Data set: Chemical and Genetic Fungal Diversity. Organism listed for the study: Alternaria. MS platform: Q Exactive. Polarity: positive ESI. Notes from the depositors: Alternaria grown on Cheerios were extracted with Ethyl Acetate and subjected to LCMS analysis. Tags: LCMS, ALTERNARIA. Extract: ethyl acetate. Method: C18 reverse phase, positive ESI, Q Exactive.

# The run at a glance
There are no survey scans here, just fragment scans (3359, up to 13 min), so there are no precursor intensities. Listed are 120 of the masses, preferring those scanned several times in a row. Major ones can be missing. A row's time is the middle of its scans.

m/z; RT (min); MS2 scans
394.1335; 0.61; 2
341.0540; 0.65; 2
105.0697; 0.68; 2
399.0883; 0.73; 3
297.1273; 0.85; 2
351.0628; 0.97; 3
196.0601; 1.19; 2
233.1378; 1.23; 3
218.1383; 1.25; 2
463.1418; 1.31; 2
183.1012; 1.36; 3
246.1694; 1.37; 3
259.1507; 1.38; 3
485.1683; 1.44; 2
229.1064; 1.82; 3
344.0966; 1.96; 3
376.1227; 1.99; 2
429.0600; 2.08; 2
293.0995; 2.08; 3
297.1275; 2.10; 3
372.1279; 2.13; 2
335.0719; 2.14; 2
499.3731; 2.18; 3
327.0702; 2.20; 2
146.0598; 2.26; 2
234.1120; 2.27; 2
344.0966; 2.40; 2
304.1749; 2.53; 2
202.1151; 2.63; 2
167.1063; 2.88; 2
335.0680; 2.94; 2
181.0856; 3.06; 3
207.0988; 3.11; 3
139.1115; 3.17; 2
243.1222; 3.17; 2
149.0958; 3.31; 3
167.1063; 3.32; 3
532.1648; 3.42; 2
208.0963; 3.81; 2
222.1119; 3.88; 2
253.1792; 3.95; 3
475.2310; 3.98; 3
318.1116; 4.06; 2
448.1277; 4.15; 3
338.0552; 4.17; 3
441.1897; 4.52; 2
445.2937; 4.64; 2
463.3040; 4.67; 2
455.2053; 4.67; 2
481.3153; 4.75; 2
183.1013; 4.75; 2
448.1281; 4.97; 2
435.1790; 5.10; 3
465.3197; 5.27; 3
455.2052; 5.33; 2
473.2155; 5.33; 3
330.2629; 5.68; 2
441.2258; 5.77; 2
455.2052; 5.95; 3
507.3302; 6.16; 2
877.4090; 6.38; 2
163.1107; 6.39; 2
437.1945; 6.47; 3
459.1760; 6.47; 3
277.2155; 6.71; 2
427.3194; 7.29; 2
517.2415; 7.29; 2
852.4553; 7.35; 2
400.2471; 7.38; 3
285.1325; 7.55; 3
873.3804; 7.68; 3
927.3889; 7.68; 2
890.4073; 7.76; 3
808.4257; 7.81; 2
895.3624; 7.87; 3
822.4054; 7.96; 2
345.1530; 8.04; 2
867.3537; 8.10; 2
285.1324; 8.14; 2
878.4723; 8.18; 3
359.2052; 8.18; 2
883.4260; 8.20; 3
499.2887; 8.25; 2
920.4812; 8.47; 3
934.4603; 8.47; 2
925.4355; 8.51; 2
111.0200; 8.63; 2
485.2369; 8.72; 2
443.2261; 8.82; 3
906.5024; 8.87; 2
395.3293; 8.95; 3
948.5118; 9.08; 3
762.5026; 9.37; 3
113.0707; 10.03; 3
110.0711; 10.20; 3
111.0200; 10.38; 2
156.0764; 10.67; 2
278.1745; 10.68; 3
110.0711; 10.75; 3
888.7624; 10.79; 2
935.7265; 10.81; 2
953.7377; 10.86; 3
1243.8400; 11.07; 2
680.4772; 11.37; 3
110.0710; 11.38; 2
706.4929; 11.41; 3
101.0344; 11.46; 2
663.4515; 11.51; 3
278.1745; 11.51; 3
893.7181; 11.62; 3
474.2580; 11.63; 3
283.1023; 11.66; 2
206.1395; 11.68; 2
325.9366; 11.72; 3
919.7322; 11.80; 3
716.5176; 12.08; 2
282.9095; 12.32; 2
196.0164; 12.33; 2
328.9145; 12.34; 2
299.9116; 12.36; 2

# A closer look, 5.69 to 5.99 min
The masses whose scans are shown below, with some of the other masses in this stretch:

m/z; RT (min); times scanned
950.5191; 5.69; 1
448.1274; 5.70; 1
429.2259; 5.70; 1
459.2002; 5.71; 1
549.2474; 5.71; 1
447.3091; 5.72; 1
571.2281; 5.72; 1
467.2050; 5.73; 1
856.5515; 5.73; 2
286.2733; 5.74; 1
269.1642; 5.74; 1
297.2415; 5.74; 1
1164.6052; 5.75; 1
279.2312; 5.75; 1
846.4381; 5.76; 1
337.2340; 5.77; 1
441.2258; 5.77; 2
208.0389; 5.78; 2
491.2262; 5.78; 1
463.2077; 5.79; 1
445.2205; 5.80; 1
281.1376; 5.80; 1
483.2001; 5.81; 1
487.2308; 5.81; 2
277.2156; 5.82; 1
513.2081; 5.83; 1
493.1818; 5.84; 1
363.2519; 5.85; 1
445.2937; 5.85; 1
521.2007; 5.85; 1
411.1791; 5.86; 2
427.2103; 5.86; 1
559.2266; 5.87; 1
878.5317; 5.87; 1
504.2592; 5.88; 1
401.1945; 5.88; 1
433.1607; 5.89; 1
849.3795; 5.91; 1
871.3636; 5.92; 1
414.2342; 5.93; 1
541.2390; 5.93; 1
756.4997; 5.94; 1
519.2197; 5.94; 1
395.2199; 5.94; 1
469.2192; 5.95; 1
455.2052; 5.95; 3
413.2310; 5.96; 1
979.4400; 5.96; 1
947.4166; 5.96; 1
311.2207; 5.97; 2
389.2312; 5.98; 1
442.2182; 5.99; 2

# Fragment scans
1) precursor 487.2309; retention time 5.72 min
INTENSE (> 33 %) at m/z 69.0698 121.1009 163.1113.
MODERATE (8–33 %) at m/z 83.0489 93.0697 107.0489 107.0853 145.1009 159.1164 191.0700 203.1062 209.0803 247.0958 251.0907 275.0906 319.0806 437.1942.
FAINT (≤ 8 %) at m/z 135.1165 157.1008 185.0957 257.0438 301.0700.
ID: The ion is C27H35O8+.
Annotated peaks: 437.1942 C26H29O6+ | 319.0806 C16H15O7+ (loss of C11H20O) | 301.0700 C16H13O6+ (loss of C11H22O2) | 275.0906 C15H15O5+ | 257.0438 C14H9O5+ | 251.0907 C13H15O5+ | 247.0958 C14H15O4+ | 209.0803 C11H13O4+ | 203.1062 C13H15O2+ | 191.0700 C11H11O3+ | 185.0957 C13H13O+ | 163.1113 C11H15O+ | 159.1164 C12H15+ | 157.1008 C12H13+ | 145.1009 C11H13+ | 135.1165 C10H15+ | 121.1009 C9H13+ | 107.0853 C8H11+ | 107.0489 C7H7O+ | 93.0697 C7H9+ | 83.0489 C5H7O+ | 69.0698 C5H9+

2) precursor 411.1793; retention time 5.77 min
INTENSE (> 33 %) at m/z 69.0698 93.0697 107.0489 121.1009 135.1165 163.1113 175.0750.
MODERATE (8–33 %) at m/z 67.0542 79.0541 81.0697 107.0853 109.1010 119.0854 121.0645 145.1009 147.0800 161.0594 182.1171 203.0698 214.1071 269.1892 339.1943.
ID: The ion is C24H27O6+.
Annotated peaks: 339.1943 C22H27O3+ (loss of C2O3) | 203.0698 C12H11O3+ | 175.0750 C11H11O2+ | 163.1113 C11H15O+ | 161.0594 C10H9O2+ | 147.0800 C10H11O+ | 145.1009 C11H13+ | 135.1165 C10H15+ | 121.1009 C9H13+ | 121.0645 C8H9O+ | 119.0854 C9H11+ | 109.1010 C8H13+ | 107.0853 C8H11+ | 107.0489 C7H7O+ | 93.0697 C7H9+ | 81.0697 C6H9+ | 79.0541 C6H7+ | 69.0698 C5H9+ | 67.0542 C5H7+

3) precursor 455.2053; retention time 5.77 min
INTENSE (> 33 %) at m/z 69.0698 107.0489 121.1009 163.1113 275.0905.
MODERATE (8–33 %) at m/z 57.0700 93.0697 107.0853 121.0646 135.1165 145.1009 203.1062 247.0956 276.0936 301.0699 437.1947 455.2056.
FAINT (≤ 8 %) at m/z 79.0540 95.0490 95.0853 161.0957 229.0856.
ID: The ion is C26H31O7+.
Annotated peaks: 455.2056 precursor | 437.1947 C26H29O6+ (loss of H2O) | 301.0699 C16H13O6+ (loss of C10H18O) | 275.0905 C15H15O5+ (loss of C11H16O2) | 247.0956 C14H15O4+ | 229.0856 C14H13O3+ | 203.1062 C13H15O2+ | 163.1113 C11H15O+ | 161.0957 C11H13O+ | 145.1009 C11H13+ | 135.1165 C10H15+ | 121.1009 C9H13+ | 121.0646 C8H9O+ | 107.0853 C8H11+ | 107.0489 C7H7O+ | 95.0853 C7H11+ | 95.0490 C6H7O+ | 93.0697 C7H9+ | 79.0540 C6H7+ | 69.0698 C5H9+ | 57.0700 C4H9+

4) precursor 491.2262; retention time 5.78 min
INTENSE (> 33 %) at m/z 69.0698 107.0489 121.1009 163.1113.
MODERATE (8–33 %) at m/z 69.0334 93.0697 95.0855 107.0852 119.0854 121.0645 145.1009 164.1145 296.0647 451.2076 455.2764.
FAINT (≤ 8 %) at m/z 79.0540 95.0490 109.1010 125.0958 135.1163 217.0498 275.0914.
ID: C26H35O9+; most likely C26H34O9 as [M+H]+. No structure assigned.
Annotated peaks: 275.0914 C15H15O5+ | 217.0498 C12H9O4+ | 163.1113 C11H15O+ | 145.1009 C11H13+ | 135.1163 C10H15+ | 125.0958 C8H13O+ | 121.1009 C9H13+ | 121.0645 C8H9O+ | 119.0854 C9H11+ | 109.1010 C8H13+ | 107.0852 C8H11+ | 107.0489 C7H7O+ | 95.0855 C7H11+ | 95.0490 C6H7O+ | 93.0697 C7H9+ | 79.0540 C6H7+ | 69.0698 C5H9+ | 69.0334 C4H5O+

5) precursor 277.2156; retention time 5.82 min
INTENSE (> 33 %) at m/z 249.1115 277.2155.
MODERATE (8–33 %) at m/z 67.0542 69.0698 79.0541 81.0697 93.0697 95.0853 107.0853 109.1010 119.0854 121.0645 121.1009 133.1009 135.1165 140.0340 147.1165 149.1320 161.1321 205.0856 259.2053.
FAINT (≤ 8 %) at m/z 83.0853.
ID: The ion is C18H29O2+.
Annotated peaks: 277.2155 precursor | 259.2053 C18H27O+ (loss of H2O) | 161.1321 C12H17+ (loss of C6H12O2) | 149.1320 C11H17+ (loss of C7H12O2) | 147.1165 C11H15+ (loss of C7H14O2) | 135.1165 C10H15+ (loss of C8H14O2) | 133.1009 C10H13+ (loss of C8H16O2) | 121.1009 C9H13+ (loss of C9H16O2) | 121.0645 C8H9O+ (loss of C10H20O) | 119.0854 C9H11+ (loss of C9H18O2) | 109.1010 C8H13+ (loss of C10H16O2) | 107.0853 C8H11+ (loss of C10H18O2) | 95.0853 C7H11+ (loss of C11H18O2) | 93.0697 C7H9+ (loss of C11H20O2) | 83.0853 C6H11+ (loss of C12H18O2) | 81.0697 C6H9+ (loss of C12H20O2) | 79.0541 C6H7+ (loss of C12H22O2) | 69.0698 C5H9+ | 67.0542 C5H7+

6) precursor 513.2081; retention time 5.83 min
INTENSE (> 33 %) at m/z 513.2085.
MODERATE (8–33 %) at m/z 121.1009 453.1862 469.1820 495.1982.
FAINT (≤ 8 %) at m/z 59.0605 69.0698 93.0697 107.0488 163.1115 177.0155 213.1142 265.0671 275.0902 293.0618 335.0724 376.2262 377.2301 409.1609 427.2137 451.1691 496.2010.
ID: Elutes with scan 4, and the two masses fit one molecule, C26H34O9, as [M+H]+ there and [M+Na]+ here. That would make the ion C26H34NaO9+.
Annotated peaks: 513.2085 precursor | 495.1982 C26H32NaO8+ (loss of H2O) | 469.1820 C24H30NaO8+ (loss of C2H4O) | 453.1862 C24H30NaO7+ (loss of C2H4O2) | 409.1609 C22H26NaO6+ (loss of C4H8O3) | 335.0724 C14H16NaO8+ (loss of C12H18O) | 293.0618 C12H14NaO7+ | 275.0902 C15H15O5+ | 265.0671 C11H14NaO6+ | 177.0155 C7H6NaO4+ | 163.1115 C11H15O+ | 121.1009 C9H13+ | 107.0488 C7H7O+ | 93.0697 C7H9+ | 69.0698 C5H9+

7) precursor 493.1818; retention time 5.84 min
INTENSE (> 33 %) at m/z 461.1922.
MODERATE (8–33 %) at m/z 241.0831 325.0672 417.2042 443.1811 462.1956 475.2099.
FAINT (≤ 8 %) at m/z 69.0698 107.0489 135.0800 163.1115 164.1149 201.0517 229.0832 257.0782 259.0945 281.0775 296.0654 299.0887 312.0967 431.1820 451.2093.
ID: The ion is C26H30NaO8+. Another ion of the same compound would help confirm this.

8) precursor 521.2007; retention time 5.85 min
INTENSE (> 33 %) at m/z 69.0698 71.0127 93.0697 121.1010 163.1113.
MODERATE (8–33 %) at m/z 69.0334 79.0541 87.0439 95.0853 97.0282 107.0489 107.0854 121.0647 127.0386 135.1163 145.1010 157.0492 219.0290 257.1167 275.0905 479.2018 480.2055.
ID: Tentative composition C26H33O11+.
Annotated peaks: 275.0905 C15H15O5+ | 257.1167 C16H17O3+ | 219.0290 C11H7O5+ | 163.1113 C11H15O+ | 157.0492 C7H9O4+ | 145.1010 C11H13+ | 135.1163 C10H15+ | 127.0386 C6H7O3+ | 121.1010 C9H13+ | 121.0647 C8H9O+ | 107.0854 C8H11+ | 107.0489 C7H7O+ | 97.0282 C5H5O2+ | 95.0853 C7H11+ | 93.0697 C7H9+ | 87.0439 C4H7O2+ | 79.0541 C6H7+ | 71.0127 C3H3O2+ | 69.0698 C5H9+ | 69.0334 C4H5O+

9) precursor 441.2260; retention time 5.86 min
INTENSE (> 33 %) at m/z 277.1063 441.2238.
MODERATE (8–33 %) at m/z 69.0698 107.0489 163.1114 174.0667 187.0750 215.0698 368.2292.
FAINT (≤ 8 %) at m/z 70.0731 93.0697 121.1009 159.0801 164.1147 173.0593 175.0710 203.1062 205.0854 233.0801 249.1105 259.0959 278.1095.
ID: Tentative composition C26H33O6+.
Annotated peaks: 441.2238 precursor | 277.1063 C15H17O5+ (loss of C11H16O) | 259.0959 C15H15O4+ (loss of C11H18O2) | 233.0801 C13H13O4+ | 215.0698 C13H11O3+ | 205.0854 C12H13O3+ | 203.1062 C13H15O2+ | 187.0750 C12H11O2+ | 174.0667 C11H10O2+• | 173.0593 C11H9O2+ | 163.1114 C11H15O+ | 159.0801 C11H11O+ | 121.1009 C9H13+ | 107.0489 C7H7O+ | 93.0697 C7H9+ | 69.0698 C5H9+

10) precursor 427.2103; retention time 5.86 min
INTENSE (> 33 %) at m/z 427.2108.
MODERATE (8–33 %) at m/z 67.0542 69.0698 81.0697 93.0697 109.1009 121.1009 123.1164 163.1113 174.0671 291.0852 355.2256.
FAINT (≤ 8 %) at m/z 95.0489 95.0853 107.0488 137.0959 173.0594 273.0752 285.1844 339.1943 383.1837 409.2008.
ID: Tentative composition C25H31O6+.
Annotated peaks: 427.2108 precursor | 409.2008 C25H29O5+ (loss of H2O) | 383.1837 C23H27O5+ (loss of C2H4O) | 355.2256 C23H31O3+ (loss of C2O3) | 339.1943 C22H27O3+ (loss of C3H4O3) | 291.0852 C15H15O6+ (loss of C10H16) | 285.1844 C19H25O2+ (loss of C6H6O4) | 273.0752 C15H13O5+ (loss of C10H18O) | 174.0671 C11H10O2+• | 173.0594 C11H9O2+ | 163.1113 C11H15O+ | 137.0959 C9H13O+ | 123.1164 C9H15+ | 121.1009 C9H13+ | 109.1009 C8H13+ | 107.0488 C7H7O+ | 95.0853 C7H11+ | 95.0489 C6H7O+ | 93.0697 C7H9+ | 81.0697 C6H9+ | 69.0698 C5H9+ | 67.0542 C5H7+

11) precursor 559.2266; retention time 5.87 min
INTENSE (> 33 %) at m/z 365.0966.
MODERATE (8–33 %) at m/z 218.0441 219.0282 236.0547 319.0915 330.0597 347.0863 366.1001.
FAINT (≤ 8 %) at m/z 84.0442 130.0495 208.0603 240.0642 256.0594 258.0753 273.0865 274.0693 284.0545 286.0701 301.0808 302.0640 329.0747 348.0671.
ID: The ion is C28H35N2O10+.
Annotated peaks: 365.0966 C16H17N2O8+ (loss of C12H18O2) | 347.0863 C16H15N2O7+ | 330.0597 C16H12NO7+ | 319.0915 C15H15N2O6+ | 301.0808 C15H13N2O5+ | 236.0547 C11H10NO5+ | 219.0282 C11H7O5+ | 218.0441 C11H8NO4+

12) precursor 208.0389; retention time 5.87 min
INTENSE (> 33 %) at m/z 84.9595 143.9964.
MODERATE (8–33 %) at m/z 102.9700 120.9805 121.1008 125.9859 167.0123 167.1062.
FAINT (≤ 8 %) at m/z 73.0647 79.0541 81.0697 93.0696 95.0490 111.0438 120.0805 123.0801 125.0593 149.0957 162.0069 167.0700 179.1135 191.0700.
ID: Likely inorganic or metal-containing ion. This scan alone may not settle the call.

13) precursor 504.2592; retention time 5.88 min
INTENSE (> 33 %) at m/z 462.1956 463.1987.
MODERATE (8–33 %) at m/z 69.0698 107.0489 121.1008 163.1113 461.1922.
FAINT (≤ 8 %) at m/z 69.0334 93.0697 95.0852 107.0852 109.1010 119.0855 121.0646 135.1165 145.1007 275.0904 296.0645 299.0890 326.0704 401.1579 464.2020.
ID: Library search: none. Formula: undetermined. Fragments with one fitting formula: 163.1113 C11H15O+, 121.1008 C9H13+, 107.0489 C7H7O+, 93.0697 C7H9+, 69.0698 C5H9+.

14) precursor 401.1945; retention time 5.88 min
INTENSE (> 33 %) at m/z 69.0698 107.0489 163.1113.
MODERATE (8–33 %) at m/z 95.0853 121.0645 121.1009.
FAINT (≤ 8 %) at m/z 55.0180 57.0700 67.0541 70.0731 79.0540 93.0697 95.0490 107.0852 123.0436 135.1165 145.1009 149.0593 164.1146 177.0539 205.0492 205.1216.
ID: The ion is C23H29O6+.
Annotated peaks: 205.0492 C11H9O4+ (loss of C12H20O2) | 163.1113 C11H15O+ | 149.0593 C9H9O2+ | 145.1009 C11H13+ | 123.0436 C7H7O2+ | 121.1009 C9H13+ | 121.0645 C8H9O+ | 107.0852 C8H11+ | 107.0489 C7H7O+ | 95.0853 C7H11+ | 95.0490 C6H7O+ | 93.0697 C7H9+ | 79.0540 C6H7+ | 69.0698 C5H9+

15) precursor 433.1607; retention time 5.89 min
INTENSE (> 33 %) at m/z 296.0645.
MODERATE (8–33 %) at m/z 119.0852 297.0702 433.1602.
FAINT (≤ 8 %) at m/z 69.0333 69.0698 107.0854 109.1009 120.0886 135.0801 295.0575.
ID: Tentative composition C24H26NaO6+. Another ion of the same compound would help confirm this.
Annotated peaks: 433.1602 precursor | 296.0645 C15H13NaO5+• | 135.0801 C9H11O+ | 119.0852 C9H11+

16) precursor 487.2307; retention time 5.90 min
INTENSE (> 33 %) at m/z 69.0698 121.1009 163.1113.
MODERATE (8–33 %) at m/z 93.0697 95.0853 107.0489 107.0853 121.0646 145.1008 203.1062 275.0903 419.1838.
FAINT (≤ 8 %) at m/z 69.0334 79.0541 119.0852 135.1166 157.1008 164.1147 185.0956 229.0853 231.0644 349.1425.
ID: C27H35O8+; most likely C27H34O8 as [M+H]+. No structure assigned.
Annotated peaks: 419.1838 C26H27O5+ | 275.0903 C15H15O5+ | 231.0644 C13H11O4+ | 229.0853 C14H13O3+ | 203.1062 C13H15O2+ | 185.0956 C13H13O+ | 163.1113 C11H15O+ | 157.1008 C12H13+ | 145.1008 C11H13+ | 135.1166 C10H15+ | 121.1009 C9H13+ | 121.0646 C8H9O+ | 119.0852 C9H11+ | 107.0853 C8H11+ | 107.0489 C7H7O+ | 95.0853 C7H11+ | 93.0697 C7H9+ | 79.0541 C6H7+ | 69.0698 C5H9+ | 69.0334 C4H5O+

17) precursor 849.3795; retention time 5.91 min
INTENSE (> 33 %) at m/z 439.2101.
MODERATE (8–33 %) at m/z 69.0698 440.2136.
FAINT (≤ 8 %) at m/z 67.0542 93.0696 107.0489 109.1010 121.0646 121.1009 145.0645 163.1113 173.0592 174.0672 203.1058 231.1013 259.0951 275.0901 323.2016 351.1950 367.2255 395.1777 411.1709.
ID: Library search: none. Formula: undetermined. Fragments with one fitting formula: 163.1113 C11H15O+, 107.0489 C7H7O+, 69.0698 C5H9+.

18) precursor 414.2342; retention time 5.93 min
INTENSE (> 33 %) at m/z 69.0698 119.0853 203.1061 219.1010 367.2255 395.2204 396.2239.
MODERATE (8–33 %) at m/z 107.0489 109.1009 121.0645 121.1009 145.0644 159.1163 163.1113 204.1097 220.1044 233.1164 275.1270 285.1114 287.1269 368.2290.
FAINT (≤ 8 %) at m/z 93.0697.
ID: Tentative composition C25H33O5+. The selected precursor is its M+1 isotope peak.

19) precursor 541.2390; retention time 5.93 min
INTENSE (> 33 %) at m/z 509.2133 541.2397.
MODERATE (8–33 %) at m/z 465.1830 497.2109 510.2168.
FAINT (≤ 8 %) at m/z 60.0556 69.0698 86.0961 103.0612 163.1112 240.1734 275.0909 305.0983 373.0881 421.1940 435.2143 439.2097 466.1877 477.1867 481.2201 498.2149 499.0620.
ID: C28H38NaO9+; most likely C28H38O9 as [M+Na]+. No structure assigned.
Possible structures for C28H38O9 [M+Na]+ (probability): COC(=O)CC1=C(C)C2CC3(C)C(=O)OC4OC(C)C(=O)C(C(=O)OC)(C43)C2(C)CC=C1C(C)(C)OC (18%) | other (82%)
Annotated peaks: 541.2397 precursor | 509.2133 C27H34NaO8+ (loss of CH4O) | 373.0881 C17H18NaO8+ (loss of C11H20O)

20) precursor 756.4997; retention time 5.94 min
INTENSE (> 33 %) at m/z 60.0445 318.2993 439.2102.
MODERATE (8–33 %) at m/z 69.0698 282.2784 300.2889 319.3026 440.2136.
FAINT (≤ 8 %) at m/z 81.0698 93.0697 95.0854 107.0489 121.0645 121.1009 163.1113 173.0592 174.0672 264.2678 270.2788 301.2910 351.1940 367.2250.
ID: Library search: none. Formula: undetermined. Fragments with one fitting formula: 69.0698 C5H9+, 60.0445 C2H6NO+.

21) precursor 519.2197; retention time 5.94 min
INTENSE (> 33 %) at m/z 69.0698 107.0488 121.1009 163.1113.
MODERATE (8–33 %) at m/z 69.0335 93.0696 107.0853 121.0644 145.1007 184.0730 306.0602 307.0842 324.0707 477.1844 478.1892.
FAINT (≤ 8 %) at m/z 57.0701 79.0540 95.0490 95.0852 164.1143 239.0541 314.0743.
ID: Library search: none. Formula: undetermined. Fragments with one fitting formula: 163.1113 C11H15O+, 145.1007 C11H13+, 121.1009 C9H13+, 121.0644 C8H9O+, 107.0853 C8H11+, 107.0488 C7H7O+, 95.0852 C7H11+, 95.0490 C6H7O+, 93.0696 C7H9+, 79.0540 C6H7+, 69.0698 C5H9+, 69.0335 C4H5O+, 57.0701 C4H9+.

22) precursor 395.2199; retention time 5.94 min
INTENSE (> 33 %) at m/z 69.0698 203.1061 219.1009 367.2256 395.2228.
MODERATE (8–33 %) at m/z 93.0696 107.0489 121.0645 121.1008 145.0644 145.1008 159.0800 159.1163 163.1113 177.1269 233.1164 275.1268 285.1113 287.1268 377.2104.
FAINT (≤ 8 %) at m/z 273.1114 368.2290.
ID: Tentative composition C25H31O4+. This scan alone may not settle the call.
Annotated peaks: 395.2228 precursor | 377.2104 C25H29O3+ (loss of H2O) | 367.2256 C24H31O3+ (loss of CO) | 287.1268 C17H19O4+ (loss of C8H12) | 285.1113 C17H17O4+ (loss of C8H14) | 275.1268 C16H19O4+ (loss of C9H12) | 273.1114 C16H17O4+ (loss of C9H14) | 233.1164 C14H17O3+ (loss of C11H14O) | 219.1009 C13H15O3+ (loss of C12H16O) | 203.1061 C13H15O2+ (loss of C12H16O2) | 177.1269 C12H17O+ | 163.1113 C11H15O+ | 159.1163 C12H15+ | 159.0800 C11H11O+ | 145.1008 C11H13+ | 145.0644 C10H9O+ | 121.1008 C9H13+ | 121.0645 C8H9O+ | 107.0489 C7H7O+ | 93.0696 C7H9+ | 69.0698 C5H9+

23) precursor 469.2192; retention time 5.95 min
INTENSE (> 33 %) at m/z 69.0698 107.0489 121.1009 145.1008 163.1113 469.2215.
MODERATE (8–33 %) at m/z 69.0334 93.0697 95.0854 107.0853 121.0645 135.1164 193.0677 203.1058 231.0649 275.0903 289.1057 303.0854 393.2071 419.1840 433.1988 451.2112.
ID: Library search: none. Formula candidates: C27H33O7+ 0.67. If C27H33O7+: assigned product ions: 451.2112 C27H31O6+, 433.1988 C27H29O5+, 419.1840 C26H27O5+, 303.0854 C16H15O6+, 289.1057 C16H17O5+, 275.0903 C15H15O5+, 231.0649 C13H11O4+, 203.1058 C13H15O2+, 163.1113 C11H15O+, 145.1008 C11H13+, 135.1164 C10H15+, 121.1009 C9H13+, 121.0645 C8H9O+, 107.0853 C8H11+, 107.0489 C7H7O+, 95.0854 C7H11+, 93.0697 C7H9+, 69.0698 C5H9+, 69.0334 C4H5O+. Neutral losses: 2 H2O to 433.1988.

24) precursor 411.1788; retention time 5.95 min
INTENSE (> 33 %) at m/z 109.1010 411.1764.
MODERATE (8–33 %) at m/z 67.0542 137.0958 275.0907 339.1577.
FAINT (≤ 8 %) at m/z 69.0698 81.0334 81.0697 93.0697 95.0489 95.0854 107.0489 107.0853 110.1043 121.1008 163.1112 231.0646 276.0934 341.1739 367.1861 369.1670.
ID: Tentative composition C24H27O6+.
Annotated peaks: 411.1764 precursor | 341.1739 C21H25O4+ (loss of C3H2O2) | 339.1577 C21H23O4+ (loss of C3H4O2) | 275.0907 C15H15O5+ (loss of C9H12O) | 231.0646 C13H11O4+ (loss of C11H16O2) | 163.1112 C11H15O+ | 137.0958 C9H13O+ | 109.1010 C8H13+ | 95.0854 C7H11+ | 95.0489 C6H7O+ | 81.0697 C6H9+ | 69.0698 C5H9+ | 67.0542 C5H7+

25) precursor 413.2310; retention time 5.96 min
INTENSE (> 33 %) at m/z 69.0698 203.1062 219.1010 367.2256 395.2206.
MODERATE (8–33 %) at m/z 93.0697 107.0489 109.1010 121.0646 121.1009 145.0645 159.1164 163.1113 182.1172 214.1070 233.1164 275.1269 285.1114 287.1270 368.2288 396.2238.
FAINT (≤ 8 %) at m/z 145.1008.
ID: The ion is C25H33O5+.
Annotated peaks: 395.2206 C25H31O4+ (loss of H2O) | 367.2256 C24H31O3+ (loss of CH2O2) | 287.1270 C17H19O4+ (loss of C8H14O) | 285.1114 C17H17O4+ (loss of C8H16O) | 275.1269 C16H19O4+ (loss of C9H14O) | 233.1164 C14H17O3+ (loss of C11H16O2) | 219.1010 C13H15O3+ (loss of C12H18O2) | 203.1062 C13H15O2+ | 163.1113 C11H15O+ | 159.1164 C12H15+ | 145.1008 C11H13+ | 145.0645 C10H9O+ | 121.1009 C9H13+ | 121.0646 C8H9O+ | 109.1010 C8H13+ | 107.0489 C7H7O+ | 93.0697 C7H9+ | 69.0698 C5H9+

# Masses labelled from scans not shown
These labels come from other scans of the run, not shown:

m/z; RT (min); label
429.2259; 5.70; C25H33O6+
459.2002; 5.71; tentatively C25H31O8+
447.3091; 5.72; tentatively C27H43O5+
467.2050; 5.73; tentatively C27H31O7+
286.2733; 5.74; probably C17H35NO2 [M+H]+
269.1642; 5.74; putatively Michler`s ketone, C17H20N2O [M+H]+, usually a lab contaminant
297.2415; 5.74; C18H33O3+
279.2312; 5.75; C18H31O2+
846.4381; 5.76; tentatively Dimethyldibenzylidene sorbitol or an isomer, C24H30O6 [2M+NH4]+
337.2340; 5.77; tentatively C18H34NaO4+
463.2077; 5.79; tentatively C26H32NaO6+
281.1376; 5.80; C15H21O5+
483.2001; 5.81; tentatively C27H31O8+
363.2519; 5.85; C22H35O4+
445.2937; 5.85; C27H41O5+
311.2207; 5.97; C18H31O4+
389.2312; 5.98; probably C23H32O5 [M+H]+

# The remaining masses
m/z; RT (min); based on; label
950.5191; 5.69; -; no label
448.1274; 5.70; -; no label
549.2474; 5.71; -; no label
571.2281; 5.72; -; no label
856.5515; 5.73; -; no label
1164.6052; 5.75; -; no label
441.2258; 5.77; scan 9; tentatively C26H33O6+
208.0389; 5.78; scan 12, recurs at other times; probably an inorganic or metal-containing ion (perhaps background, or a peak's tail)
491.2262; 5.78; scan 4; probably C26H34O9 [M+H]+
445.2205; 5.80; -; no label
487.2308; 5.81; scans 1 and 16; probably C27H34O8 [M+H]+
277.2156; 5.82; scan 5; C18H29O2+
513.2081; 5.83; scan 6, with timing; probably [M+Na]+ of the molecule that gives 491.2262 (C26H34O9)
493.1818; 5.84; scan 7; probably C26H30NaO8+
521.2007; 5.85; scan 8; tentatively C26H33O11+
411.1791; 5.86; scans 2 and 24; C24H27O6+
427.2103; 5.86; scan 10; tentatively C25H31O6+
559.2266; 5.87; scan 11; C28H35N2O10+
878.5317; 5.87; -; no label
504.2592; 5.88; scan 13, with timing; probably [M+NH4]+ of the molecule that gives 487.2308 (C27H34O8)
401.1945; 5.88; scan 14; C23H29O6+
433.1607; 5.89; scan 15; tentatively C24H26NaO6+
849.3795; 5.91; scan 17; no label
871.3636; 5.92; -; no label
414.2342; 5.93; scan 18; perhaps an isotope peak of C25H33O5+
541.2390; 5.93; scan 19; probably C28H38O9 [M+Na]+
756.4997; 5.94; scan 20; no label
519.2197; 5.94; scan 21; no label
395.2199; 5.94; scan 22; tentatively C25H31O4+
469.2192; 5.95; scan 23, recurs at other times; no label (perhaps background, or a peak's tail)
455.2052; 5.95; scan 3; C26H31O7+
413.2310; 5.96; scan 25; C25H33O5+
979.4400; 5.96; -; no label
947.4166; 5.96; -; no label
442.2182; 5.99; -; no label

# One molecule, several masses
- At 5.78 min, 2 masses probably come from one molecule, C26H34O9: 491.2262 [M+H]+ and 513.2081 [M+Na]+.
- At 5.81 min, 2 masses probably come from one molecule, C27H34O8: 487.2308 [M+H]+ and 504.2592 [M+NH4]+.